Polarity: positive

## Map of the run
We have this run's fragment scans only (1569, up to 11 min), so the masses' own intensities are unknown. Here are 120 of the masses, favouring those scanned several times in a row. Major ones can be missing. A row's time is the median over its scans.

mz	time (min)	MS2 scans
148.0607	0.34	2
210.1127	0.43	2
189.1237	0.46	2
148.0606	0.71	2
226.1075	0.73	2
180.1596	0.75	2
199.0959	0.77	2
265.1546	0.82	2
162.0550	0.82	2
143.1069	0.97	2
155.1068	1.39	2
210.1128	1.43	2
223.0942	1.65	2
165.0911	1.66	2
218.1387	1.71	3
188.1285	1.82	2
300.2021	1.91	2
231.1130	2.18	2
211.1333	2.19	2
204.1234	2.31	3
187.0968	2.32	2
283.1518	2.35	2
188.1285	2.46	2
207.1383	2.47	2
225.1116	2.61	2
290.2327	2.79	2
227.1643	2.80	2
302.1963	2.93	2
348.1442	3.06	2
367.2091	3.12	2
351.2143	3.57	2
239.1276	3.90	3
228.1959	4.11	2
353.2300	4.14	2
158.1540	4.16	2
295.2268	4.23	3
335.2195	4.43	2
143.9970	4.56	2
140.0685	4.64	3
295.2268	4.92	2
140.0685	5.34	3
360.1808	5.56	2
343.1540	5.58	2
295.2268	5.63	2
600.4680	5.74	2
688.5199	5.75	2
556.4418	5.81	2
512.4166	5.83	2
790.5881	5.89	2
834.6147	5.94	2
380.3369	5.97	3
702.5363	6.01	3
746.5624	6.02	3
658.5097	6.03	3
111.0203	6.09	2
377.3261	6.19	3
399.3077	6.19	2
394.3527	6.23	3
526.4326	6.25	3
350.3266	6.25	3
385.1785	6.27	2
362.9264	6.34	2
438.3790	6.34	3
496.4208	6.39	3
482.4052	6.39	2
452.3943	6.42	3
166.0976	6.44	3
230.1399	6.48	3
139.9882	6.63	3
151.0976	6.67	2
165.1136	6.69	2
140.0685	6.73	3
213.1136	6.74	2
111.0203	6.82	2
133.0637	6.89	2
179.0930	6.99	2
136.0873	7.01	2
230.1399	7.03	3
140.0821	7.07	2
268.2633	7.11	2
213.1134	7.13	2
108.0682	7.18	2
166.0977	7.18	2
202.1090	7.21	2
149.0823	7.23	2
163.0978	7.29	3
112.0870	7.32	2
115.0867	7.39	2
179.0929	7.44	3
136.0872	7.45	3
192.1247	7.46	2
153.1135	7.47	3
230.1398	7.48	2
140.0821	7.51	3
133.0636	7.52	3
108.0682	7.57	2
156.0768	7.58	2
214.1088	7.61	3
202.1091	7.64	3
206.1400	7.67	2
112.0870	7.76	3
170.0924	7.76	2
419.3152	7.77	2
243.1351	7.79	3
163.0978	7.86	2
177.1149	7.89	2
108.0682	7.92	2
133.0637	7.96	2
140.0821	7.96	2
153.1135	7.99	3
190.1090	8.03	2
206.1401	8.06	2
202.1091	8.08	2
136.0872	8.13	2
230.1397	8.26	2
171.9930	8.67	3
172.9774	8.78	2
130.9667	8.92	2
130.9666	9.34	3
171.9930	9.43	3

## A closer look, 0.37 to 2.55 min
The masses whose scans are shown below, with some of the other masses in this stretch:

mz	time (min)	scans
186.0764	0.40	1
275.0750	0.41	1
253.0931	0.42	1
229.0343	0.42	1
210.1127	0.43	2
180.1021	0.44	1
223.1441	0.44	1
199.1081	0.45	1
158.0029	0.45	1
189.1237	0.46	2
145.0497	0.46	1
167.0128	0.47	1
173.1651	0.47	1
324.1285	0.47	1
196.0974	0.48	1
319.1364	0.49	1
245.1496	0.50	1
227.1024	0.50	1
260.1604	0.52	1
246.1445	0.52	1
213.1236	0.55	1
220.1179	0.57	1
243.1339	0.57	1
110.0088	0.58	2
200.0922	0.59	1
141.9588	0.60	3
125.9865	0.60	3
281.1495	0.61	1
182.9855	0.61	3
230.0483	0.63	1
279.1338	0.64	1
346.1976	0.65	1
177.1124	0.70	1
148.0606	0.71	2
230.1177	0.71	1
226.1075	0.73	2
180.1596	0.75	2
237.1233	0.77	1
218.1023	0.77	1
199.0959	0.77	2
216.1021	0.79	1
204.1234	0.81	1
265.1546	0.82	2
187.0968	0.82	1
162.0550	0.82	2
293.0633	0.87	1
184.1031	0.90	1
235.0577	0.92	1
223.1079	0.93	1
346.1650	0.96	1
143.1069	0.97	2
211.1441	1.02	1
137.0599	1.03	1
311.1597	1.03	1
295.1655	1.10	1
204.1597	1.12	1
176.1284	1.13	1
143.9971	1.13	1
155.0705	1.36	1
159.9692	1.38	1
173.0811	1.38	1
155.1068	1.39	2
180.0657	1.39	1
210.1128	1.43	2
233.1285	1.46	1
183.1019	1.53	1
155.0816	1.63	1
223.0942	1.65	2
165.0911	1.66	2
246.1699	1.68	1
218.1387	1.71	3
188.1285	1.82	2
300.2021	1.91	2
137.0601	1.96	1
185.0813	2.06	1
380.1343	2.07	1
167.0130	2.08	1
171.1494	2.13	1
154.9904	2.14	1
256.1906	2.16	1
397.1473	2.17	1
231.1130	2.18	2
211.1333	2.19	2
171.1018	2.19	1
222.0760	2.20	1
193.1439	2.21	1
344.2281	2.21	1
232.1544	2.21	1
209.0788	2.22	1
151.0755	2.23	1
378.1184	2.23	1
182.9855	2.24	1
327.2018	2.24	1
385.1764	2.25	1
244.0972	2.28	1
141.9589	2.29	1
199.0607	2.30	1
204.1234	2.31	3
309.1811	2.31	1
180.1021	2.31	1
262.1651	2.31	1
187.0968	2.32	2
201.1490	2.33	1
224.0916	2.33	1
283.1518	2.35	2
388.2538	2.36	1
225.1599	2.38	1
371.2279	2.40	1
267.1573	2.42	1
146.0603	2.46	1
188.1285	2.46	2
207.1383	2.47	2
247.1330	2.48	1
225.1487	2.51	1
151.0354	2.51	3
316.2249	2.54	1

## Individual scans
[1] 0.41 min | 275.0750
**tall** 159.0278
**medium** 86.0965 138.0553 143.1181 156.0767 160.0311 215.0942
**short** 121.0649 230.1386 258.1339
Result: [M+Na]+ of C10H12N4O4, probably Deoxyinosine, O=c1[nH]cnc2c1ncn2C1CC(O)C(CO)O1. Likely class: Purine nucleosides.
Chance of each structure for C10H12N4O4 [M+Na]+: Deoxyinosine, O=c1[nH]cnc2c1ncn2C1CC(O)C(CO)O1: 72% | not listed: 28%
Peak assignments: 159.0278: C5H4N4NaO+ loss of C5H8O3 | 156.0767: C6H10N3O2+ loss of C4H2NNaO2 | 138.0553: C7H8NO2+ loss of C3H4N3NaO2 | 121.0649: C8H9O+ loss of C2H3N4NaO3

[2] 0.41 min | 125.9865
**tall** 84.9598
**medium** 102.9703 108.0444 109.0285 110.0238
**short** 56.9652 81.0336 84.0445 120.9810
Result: Probably not a sample metabolite as such: calcium adduct ion, CaC3H4NO2+.

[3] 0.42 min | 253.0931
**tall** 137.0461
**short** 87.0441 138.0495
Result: Comes out with scan 1, and the two masses fit one molecule, C10H12N4O4, as [M+Na]+ there and [M+H]+ here. [M+H]+ of C10H12N4O4; a weak lead is Deoxyinosine, O=c1[nH]cnc2c1ncn2C1CC(O)C(CO)O1 or something close to it.
Chance of each structure for C10H12N4O4 [M+H]+: Deoxyinosine, O=c1[nH]cnc2c1ncn2C1CC(O)C(CO)O1: 17% | O=c1[nH]cnc2c1ncn2C1COC(CO)C1O: 3% | not listed: 80%
Peak assignments: 137.0461: C5H5N4O+ loss of C5H8O3

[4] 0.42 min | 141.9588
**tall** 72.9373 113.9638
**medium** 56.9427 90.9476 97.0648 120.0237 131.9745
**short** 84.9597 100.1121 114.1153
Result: Likely inorganic or metal-containing ion.

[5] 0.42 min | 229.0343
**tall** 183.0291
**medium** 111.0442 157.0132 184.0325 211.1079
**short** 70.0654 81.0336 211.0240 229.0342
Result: Ion C9H9O7+, likely [M+H]+ of C9H8O7; structure open.
Peak assignments: 229.0342: C9H9O7+ (precursor) | 183.0291: C8H7O5+ loss of CH2O2 | 157.0132: C6H5O5+ loss of C3H4O2 | 111.0442: C6H7O2+ loss of C3H2O5

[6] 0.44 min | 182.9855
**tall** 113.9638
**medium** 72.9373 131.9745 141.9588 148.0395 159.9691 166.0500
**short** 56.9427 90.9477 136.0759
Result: Likely inorganic or metal-containing ion.

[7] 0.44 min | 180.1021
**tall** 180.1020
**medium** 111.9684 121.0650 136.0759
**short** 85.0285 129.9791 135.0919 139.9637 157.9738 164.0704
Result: Ion formula C10H14NO2+; adduct and structure open.
Peak assignments: 180.1020: C10H14NO2+ (precursor) | 164.0704: C9H10NO2+ loss of CH4 | 136.0759: C8H10NO+ loss of C2H4O | 121.0650: C8H9O+ loss of C2H5NO | 85.0285: C4H5O2+ loss of C6H9N

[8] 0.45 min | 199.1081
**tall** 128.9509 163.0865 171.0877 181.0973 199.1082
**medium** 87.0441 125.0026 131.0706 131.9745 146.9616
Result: Ion C9H15N2O3+, likely [M+H]+ of C9H14N2O3; structure open. This scan alone may not settle the call.
Peak assignments: 199.1082: C9H15N2O3+ (precursor) | 181.0973: C9H13N2O2+ loss of H2O | 163.0865: C9H11N2O+ loss of 2 H2O | 131.0706: C6H11O3+ loss of C3H4N2 | 87.0441: C4H7O2+ loss of C5H8N2O

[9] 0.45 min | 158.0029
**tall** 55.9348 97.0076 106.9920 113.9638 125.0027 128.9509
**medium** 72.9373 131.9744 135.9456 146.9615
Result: Probably not a sample metabolite as such: iron adduct ion, FeC5H10O2+.

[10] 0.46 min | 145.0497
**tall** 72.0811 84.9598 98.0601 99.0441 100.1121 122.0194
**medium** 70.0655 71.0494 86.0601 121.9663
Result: Precursor loses CH2O2 to 99.0441, C2H2O3 to 71.0494. Low-mass fragments fit 99.0441 C5H7O2+, 71.0494 C4H7O+. No formula scored well. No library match.

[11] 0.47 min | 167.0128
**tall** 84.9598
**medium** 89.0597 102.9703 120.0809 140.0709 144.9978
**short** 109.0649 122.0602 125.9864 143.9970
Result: Probably not a sample metabolite as such: calcium adduct ion, CaC5H7N2O2+.

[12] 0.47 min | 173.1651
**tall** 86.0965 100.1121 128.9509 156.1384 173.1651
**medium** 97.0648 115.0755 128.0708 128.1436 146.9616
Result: Ion formula C9H21N2O+; adduct and structure open. This scan alone may not settle the call.

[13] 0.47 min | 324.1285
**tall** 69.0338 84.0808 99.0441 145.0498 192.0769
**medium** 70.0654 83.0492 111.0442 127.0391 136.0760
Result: Best ion formula, uncertain: C12H22NO9+.
Peak assignments: 145.0498: C6H9O4+ loss of C6H13NO5 | 127.0391: C6H7O3+ loss of C6H15NO6 | 111.0442: C6H7O2+ | 99.0441: C5H7O2+ | 83.0492: C5H7O+ | 69.0338: C4H5O+

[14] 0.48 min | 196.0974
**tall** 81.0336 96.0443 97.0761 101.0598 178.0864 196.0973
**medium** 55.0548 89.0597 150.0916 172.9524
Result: Ion C10H14NO3+, likely [M+H]+ of C10H13NO3; structure open.
Peak assignments: 196.0973: C10H14NO3+ (precursor) | 178.0864: C10H12NO2+ loss of H2O | 150.0916: C9H12NO+ loss of CH2O2 | 101.0598: C5H9O2+ loss of C5H5NO | 96.0443: C5H6NO+ loss of C5H8O2 | 89.0597: C4H9O2+ loss of C6H5NO | 81.0336: C5H5O+ loss of C5H9NO2 | 55.0548: C4H7+ loss of C6H7NO3

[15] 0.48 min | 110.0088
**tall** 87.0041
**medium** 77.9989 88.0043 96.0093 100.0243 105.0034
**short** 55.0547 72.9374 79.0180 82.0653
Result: Probably not a sample metabolite as such: magnesium adduct ion, MgC3H4NO2+.

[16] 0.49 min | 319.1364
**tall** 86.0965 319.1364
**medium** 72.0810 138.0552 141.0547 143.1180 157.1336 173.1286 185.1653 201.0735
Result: Low-mass fragments fit 173.1286 C8H17N2O2+, 157.1336 C8H17N2O+, 143.1180 C7H15N2O+, 141.0547 C7H9O3+, 138.0552 C7H8NO2+, 86.0965 C5H12N+, 72.0810 C4H10N+. Possible markers: 86.0965 (leucine or isoleucine immonium). Candidate ion formulas, none certain: C10H19N6O6+, score 0.17. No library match.

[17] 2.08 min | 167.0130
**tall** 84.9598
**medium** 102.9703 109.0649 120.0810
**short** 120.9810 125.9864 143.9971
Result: Likely inorganic or metal-containing ion.

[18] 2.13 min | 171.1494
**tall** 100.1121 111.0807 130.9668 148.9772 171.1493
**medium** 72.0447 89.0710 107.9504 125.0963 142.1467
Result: Ion C9H19N2O+, likely [M+H]+ of C9H18N2O; structure open.
Peak assignments: 171.1493: C9H19N2O+ (precursor) | 125.0963: C8H13O+ loss of CH6N2 | 111.0807: C7H11O+ loss of C2H8N2 | 100.1121: C6H14N+ loss of C3H5NO | 89.0710: C3H9N2O+ loss of C6H10 | 72.0447: C3H6NO+ loss of C6H13N

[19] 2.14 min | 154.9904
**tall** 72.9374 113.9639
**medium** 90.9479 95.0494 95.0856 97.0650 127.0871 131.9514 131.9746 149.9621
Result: Likely inorganic or metal-containing ion.

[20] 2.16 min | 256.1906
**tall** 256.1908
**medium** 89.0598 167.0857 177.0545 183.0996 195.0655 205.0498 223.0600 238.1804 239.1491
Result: Ion formula C14H26NO3+; adduct and structure open. This scan alone may not settle the call.

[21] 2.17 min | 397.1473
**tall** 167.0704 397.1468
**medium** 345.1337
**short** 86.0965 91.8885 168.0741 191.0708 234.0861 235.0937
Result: [M+Na]+ of C17H26O9; a weak lead is Dihydrosyringin, COc1cc(CCCO)cc(OC)c1OC1OC(CO)C(O)C(O)C1O or something close to it.
Chance of each structure for C17H26O9 [M+Na]+: Dihydrosyringin, COc1cc(CCCO)cc(OC)c1OC1OC(CO)C(O)C(O)C1O: 43% | not listed: 57%
Peak assignments: 397.1468: C17H26NaO9+ (precursor) | 167.0704: C9H11O3+

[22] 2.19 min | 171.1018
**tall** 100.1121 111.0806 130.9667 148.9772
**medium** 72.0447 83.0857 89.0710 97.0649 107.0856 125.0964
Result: Ion C9H15O3+, likely [M+H]+ of C9H14O3; structure open. Some main peaks are unassigned, so the spectrum may be mixed.

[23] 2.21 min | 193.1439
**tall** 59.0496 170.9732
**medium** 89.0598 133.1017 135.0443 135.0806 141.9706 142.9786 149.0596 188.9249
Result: Best ion formula, uncertain: C9H21O4+.

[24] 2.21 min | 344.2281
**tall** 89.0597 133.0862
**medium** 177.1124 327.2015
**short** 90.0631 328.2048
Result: heptaethylene glycol, OCCOCCOCCOCCOCCOCCOCCO; C14H30O8, [M+NH4]+. No standard was run. Likely class: Organooxygen compounds.
Chance of each structure for C14H30O8 [M+NH4]+: heptaethylene glycol, OCCOCCOCCOCCOCCOCCOCCO: 96% | not listed: 4%
Peak assignments: 327.2015: C14H31O8+ loss of NH3 | 177.1124: C8H17O4+ | 133.0862: C6H13O3+ | 89.0597: C4H9O2+

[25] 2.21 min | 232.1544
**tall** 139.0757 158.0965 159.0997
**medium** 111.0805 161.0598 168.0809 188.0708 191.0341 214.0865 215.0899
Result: Ion formula C11H22NO4+; adduct and structure open. This scan alone may not settle the call.

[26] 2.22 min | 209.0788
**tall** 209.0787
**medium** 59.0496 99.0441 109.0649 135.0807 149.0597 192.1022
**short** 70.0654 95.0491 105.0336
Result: Low-mass fragments fit 109.0649 C7H9O+, 99.0441 C5H7O2+, 95.0491 C6H7O+, 70.0654 C4H8N+, 59.0496 C3H7O+. Possible markers: 70.0654 (proline immonium). No formula scored well. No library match.

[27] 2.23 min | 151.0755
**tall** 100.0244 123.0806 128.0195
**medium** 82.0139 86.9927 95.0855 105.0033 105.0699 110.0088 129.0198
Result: Ion formula C9H11O2+; adduct and structure open. Some main peaks are unassigned, so the spectrum may be mixed.

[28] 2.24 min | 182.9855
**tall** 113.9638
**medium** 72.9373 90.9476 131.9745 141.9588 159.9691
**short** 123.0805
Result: Likely inorganic or metal-containing ion.

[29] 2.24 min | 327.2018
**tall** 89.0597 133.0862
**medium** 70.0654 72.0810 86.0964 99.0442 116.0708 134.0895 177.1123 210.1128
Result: Comes out with scan 24, and together they fit one molecule, C14H30O8, as [M+NH4]+ there and [M+H]+ here. Going by this scan only: Low-mass fragments fit 133.0862 C6H13O3+, 116.0708 C5H10NO2+, 99.0442 C5H7O2+, 89.0597 C4H9O2+, 86.0964 C5H12N+, 72.0810 C4H10N+, 70.0654 C4H8N+. Possible markers: 133.0862 (polyethylene glycol unit), 89.0597 (polyethylene glycol unit). No formula scored well. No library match.

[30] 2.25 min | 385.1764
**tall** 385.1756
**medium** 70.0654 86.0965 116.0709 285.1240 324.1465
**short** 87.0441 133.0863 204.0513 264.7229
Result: Best ion formula, uncertain: C21H25N2O5+. This scan alone may not settle the call.
Peak assignments: 385.1756: C21H25N2O5+ (precursor) | 324.1465: C19H20N2O3+• | 285.1240: C16H17N2O3+ loss of C5H8O2 | 116.0709: C5H10NO2+ | 87.0441: C4H7O2+ | 86.0965: C5H12N+ | 70.0654: C4H8N+

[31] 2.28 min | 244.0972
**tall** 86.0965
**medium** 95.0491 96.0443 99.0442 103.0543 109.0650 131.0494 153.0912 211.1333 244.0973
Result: Best ion formula, uncertain: C14H14NO3+.

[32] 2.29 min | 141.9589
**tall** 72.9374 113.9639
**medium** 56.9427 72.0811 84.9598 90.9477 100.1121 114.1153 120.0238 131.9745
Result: Likely inorganic or metal-containing ion.

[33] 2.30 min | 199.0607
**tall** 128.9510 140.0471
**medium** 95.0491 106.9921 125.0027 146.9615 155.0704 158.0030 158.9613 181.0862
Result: Ion C9H11O5+, likely [M+H]+ of C9H10O5; structure open.

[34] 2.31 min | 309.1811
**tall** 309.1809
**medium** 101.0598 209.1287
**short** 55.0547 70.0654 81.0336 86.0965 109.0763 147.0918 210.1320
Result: Best ion formula, uncertain: C16H25N2O4+.
Peak assignments: 309.1809: C16H25N2O4+ (precursor) | 209.1287: C11H17N2O2+ loss of C5H8O2 | 147.0918: C9H11N2+ loss of C7H14O4 | 109.0763: C6H9N2+ | 101.0598: C5H9O2+ | 86.0965: C5H12N+ | 81.0336: C5H5O+ | 70.0654: C4H8N+ | 55.0547: C4H7+

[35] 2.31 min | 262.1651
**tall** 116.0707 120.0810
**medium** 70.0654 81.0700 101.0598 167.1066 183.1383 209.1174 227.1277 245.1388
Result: Best ion formula, uncertain: C12H24NO5+.
Peak assignments: 245.1388: C12H21O5+ loss of NH3 | 227.1277: C12H19O4+ loss of H2O + NH3 | 209.1174: C12H17O3+ loss of 2 H2O + NH3 | 183.1383: C11H19O2+ loss of CH5NO3 | 167.1066: C10H15O2+ | 120.0810: C8H10N+ | 116.0707: C5H10NO2+ loss of C7H14O3 | 101.0598: C5H9O2+ loss of C7H15NO3 | 81.0700: C6H9+ loss of C6H15NO5 | 70.0654: C4H8N+ loss of C8H16O5

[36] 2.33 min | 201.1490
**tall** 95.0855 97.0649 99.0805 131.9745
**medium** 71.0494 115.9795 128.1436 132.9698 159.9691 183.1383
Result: Precursor loses H2O to 183.1383. Low-mass fragments fit 128.1436 C8H18N+, 99.0805 C6H11O+, 97.0649 C6H9O+, 95.0855 C7H11+, 71.0494 C4H7O+. No formula scored well. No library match.

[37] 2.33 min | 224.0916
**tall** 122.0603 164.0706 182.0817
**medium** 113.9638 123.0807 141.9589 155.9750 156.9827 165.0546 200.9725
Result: Ion C11H14NO4+, likely [M+H]+ of C11H13NO4; structure open. This scan alone may not settle the call.
Peak assignments: 182.0817: C9H12NO3+ loss of C2H2O | 165.0546: C9H9O3+ loss of C2H5NO | 164.0706: C9H10NO2+ loss of C2H4O2 | 123.0807: C8H11O+ loss of C3H3NO3 | 122.0603: C7H8NO+ loss of C4H6O3

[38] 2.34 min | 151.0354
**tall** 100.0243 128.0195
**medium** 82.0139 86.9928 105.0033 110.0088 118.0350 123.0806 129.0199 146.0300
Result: Probably not a sample metabolite as such: magnesium adduct ion, MgC5H7N2O2+.

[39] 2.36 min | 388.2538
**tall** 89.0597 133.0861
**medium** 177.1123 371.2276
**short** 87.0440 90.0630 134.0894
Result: [M+NH4]+ of C16H34O9, probably Octaethylene glycol, OCCOCCOCCOCCOCCOCCOCCOCCO. Likely class: Organooxygen compounds.
Chance of each structure for C16H34O9 [M+NH4]+: Octaethylene glycol, OCCOCCOCCOCCOCCOCCOCCOCCO: 89% | not listed: 11%
Peak assignments: 371.2276: C16H35O9+ loss of NH3 | 177.1123: C8H17O4+ | 133.0861: C6H13O3+ | 89.0597: C4H9O2+

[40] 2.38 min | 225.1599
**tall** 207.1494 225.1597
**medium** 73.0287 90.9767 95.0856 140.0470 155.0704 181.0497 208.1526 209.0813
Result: Ion C12H21N2O2+, likely [M+H]+ of C12H20N2O2; structure open.

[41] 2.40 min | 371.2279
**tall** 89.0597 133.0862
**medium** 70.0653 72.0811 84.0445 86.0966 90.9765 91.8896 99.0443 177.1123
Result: Elutes with scan 39, and together they fit one molecule, C16H34O9, as [M+NH4]+ there and [M+H]+ here. Without that clue: Low-mass fragments fit 133.0862 C6H13O3+, 99.0443 C5H7O2+, 89.0597 C4H9O2+, 86.0966 C5H12N+, 84.0445 C4H6NO+, 72.0811 C4H10N+, 70.0653 C4H8N+. Possible markers: 133.0862 (polyethylene glycol unit), 89.0597 (polyethylene glycol unit), 86.0966 (leucine or isoleucine immonium). No formula scored well. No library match.

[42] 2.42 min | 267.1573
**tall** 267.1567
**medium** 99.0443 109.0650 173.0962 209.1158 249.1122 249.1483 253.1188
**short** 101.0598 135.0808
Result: Low-mass fragments fit 101.0598 C5H9O2+, 99.0443 C5H7O2+. No formula scored well. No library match.

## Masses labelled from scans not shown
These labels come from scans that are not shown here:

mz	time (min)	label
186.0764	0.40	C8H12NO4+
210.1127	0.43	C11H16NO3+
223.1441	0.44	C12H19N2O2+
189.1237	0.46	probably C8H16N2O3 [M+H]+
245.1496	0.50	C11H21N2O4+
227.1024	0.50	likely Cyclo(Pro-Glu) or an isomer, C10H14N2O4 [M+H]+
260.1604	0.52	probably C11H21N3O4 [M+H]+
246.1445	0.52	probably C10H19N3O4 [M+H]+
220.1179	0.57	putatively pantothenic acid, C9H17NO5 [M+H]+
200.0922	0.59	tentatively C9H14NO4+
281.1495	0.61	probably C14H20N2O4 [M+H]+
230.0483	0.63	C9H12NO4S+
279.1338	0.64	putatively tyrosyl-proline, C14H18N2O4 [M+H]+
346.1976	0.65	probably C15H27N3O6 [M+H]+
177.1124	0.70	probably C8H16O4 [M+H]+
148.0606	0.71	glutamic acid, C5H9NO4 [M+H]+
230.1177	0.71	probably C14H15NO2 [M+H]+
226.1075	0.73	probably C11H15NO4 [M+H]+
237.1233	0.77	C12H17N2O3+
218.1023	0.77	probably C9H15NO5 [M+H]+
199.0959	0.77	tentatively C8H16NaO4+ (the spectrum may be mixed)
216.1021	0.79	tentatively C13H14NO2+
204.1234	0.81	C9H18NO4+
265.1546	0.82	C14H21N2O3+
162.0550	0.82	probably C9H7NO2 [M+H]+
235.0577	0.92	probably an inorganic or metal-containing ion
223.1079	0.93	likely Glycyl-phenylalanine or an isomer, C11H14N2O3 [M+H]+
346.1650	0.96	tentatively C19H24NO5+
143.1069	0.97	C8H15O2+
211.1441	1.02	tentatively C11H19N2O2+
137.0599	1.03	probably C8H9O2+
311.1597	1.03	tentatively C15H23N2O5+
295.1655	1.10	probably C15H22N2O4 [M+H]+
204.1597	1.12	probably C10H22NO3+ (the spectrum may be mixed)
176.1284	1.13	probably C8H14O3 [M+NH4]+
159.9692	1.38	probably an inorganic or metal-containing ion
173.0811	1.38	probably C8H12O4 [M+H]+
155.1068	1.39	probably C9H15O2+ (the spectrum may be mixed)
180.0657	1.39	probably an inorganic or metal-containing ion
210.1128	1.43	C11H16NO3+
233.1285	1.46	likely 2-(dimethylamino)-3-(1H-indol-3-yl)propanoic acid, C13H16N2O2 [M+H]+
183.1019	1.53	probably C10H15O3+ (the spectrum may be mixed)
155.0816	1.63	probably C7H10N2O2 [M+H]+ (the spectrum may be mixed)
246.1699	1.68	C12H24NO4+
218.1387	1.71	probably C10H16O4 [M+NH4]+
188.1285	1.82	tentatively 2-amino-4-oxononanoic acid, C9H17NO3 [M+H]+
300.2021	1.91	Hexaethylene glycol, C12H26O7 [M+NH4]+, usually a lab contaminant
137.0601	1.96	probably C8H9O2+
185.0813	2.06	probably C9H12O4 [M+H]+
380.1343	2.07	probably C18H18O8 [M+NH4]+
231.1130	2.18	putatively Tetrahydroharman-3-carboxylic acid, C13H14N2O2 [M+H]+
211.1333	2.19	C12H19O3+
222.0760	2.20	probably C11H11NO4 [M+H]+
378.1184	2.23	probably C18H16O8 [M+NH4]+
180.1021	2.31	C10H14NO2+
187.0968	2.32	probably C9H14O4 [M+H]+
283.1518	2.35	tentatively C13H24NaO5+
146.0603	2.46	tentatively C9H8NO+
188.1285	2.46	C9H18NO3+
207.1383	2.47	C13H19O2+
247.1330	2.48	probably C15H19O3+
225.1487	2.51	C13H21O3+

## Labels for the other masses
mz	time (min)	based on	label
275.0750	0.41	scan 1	likely Deoxyinosine, C10H12N4O4 [M+Na]+
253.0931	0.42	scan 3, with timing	probably [M+H]+ of the molecule that gives 275.0750 (likely Deoxyinosine)
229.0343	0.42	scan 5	probably C9H8O7 [M+H]+
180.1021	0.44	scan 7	C10H14NO2+
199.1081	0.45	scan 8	probably C9H14N2O3 [M+H]+
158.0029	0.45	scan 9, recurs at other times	probably an iron adduct ion (perhaps background, or a peak's tail)
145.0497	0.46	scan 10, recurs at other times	not assigned (perhaps background, or a peak's tail)
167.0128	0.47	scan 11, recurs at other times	probably a calcium adduct ion (perhaps background, or a peak's tail)
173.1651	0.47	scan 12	probably C9H21N2O+
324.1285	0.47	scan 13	tentatively C12H22NO9+
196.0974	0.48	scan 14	probably C10H13NO3 [M+H]+
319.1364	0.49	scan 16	not assigned
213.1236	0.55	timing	probably [M+NH4]+ of the molecule that gives 196.0974 (C10H13NO3)
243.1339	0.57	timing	probably [M+H-NH3]+ of the molecule that gives 260.1604 (C11H21N3O4)
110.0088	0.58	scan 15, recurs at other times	probably a magnesium adduct ion (perhaps background, or a peak's tail)
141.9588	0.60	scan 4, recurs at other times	probably an inorganic or metal-containing ion (perhaps background, or a peak's tail)
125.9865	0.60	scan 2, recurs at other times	probably a calcium adduct ion (perhaps background, or a peak's tail)
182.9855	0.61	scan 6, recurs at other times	probably an inorganic or metal-containing ion (perhaps background, or a peak's tail)
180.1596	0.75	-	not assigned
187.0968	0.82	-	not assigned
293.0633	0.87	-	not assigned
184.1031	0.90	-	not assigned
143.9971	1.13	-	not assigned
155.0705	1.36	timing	probably [M+H-H2O]+ of the molecule that gives 173.0811 (C8H12O4)
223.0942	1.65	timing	probably [M+Na]+ of the molecule that gives 218.1387 (C10H16O4)
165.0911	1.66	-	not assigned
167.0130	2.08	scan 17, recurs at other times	probably an inorganic or metal-containing ion (perhaps background, or a peak's tail)
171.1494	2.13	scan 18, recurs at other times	probably C9H18N2O [M+H]+ (perhaps background, or a peak's tail)
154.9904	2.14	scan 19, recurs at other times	probably an inorganic or metal-containing ion (perhaps background, or a peak's tail)
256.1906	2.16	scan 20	probably C14H26NO3+
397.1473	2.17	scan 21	tentatively Dihydrosyringin or an isomer, C17H26O9 [M+Na]+
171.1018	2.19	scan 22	probably C9H14O3 [M+H]+ (the spectrum may be mixed)
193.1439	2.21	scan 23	tentatively C9H21O4+
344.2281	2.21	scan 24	heptaethylene glycol, C14H30O8 [M+NH4]+, usually a lab contaminant
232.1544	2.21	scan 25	probably C11H22NO4+
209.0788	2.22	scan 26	not assigned
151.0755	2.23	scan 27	probably C9H11O2+ (the spectrum may be mixed)
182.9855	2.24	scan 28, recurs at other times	probably an inorganic or metal-containing ion (perhaps background, or a peak's tail)
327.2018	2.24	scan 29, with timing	probably [M+H]+ of the molecule that gives 344.2281 (heptaethylene glycol), usually a lab contaminant
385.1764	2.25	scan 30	tentatively C21H25N2O5+
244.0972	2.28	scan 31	tentatively C14H14NO3+
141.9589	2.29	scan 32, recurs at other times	probably an inorganic or metal-containing ion (perhaps background, or a peak's tail)
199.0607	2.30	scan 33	probably C9H10O5 [M+H]+
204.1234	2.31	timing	probably [M+NH4]+ of the molecule that gives 187.0968 (C9H14O4)
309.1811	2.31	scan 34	tentatively C16H25N2O4+
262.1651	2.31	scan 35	tentatively C12H24NO5+
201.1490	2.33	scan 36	not assigned
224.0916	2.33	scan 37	probably C11H13NO4 [M+H]+
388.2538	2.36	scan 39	likely Octaethylene glycol, C16H34O9 [M+NH4]+, usually a lab contaminant
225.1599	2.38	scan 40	probably C12H20N2O2 [M+H]+
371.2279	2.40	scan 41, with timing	probably [M+H]+ of the molecule that gives 388.2538 (likely Octaethylene glycol), usually a lab contaminant
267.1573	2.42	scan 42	not assigned
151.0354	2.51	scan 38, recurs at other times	probably a magnesium adduct ion (perhaps background, or a peak's tail)
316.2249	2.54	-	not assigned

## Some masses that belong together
- At 0.41 min, 2 masses probably come from one molecule, likely Deoxyinosine (C10H12N4O4): 275.0750 [M+Na]+ and 253.0931 [M+H]+.
- At 0.48 min, 2 masses probably come from one molecule, C10H13NO3: 196.0974 [M+H]+ and 213.1236 [M+NH4]+.
- At 0.52 min, 2 masses probably come from one molecule, C11H21N3O4: 260.1604 [M+H]+ and 243.1339 [M+H-NH3]+.
- At 1.38 min, 2 masses probably come from one molecule, C8H12O4: 173.0811 [M+H]+ and 155.0705 [M+H-H2O]+.
- At 1.71 min, 2 masses probably come from one molecule, C10H16O4: 218.1387 [M+NH4]+ and 223.0942 [M+Na]+.
- At 2.21 min, 2 masses probably come from one molecule, heptaethylene glycol (C14H30O8), usually a lab contaminant: 344.2281 [M+NH4]+ and 327.2018 [M+H]+.
- At 2.32 min, 2 masses probably come from one molecule, C9H14O4: 187.0968 [M+H]+ and 204.1234 [M+NH4]+.
- At 2.36 min, 2 masses probably come from one molecule, likely Octaethylene glycol (C16H34O9), usually a lab contaminant: 388.2538 [M+NH4]+ and 371.2279 [M+H]+.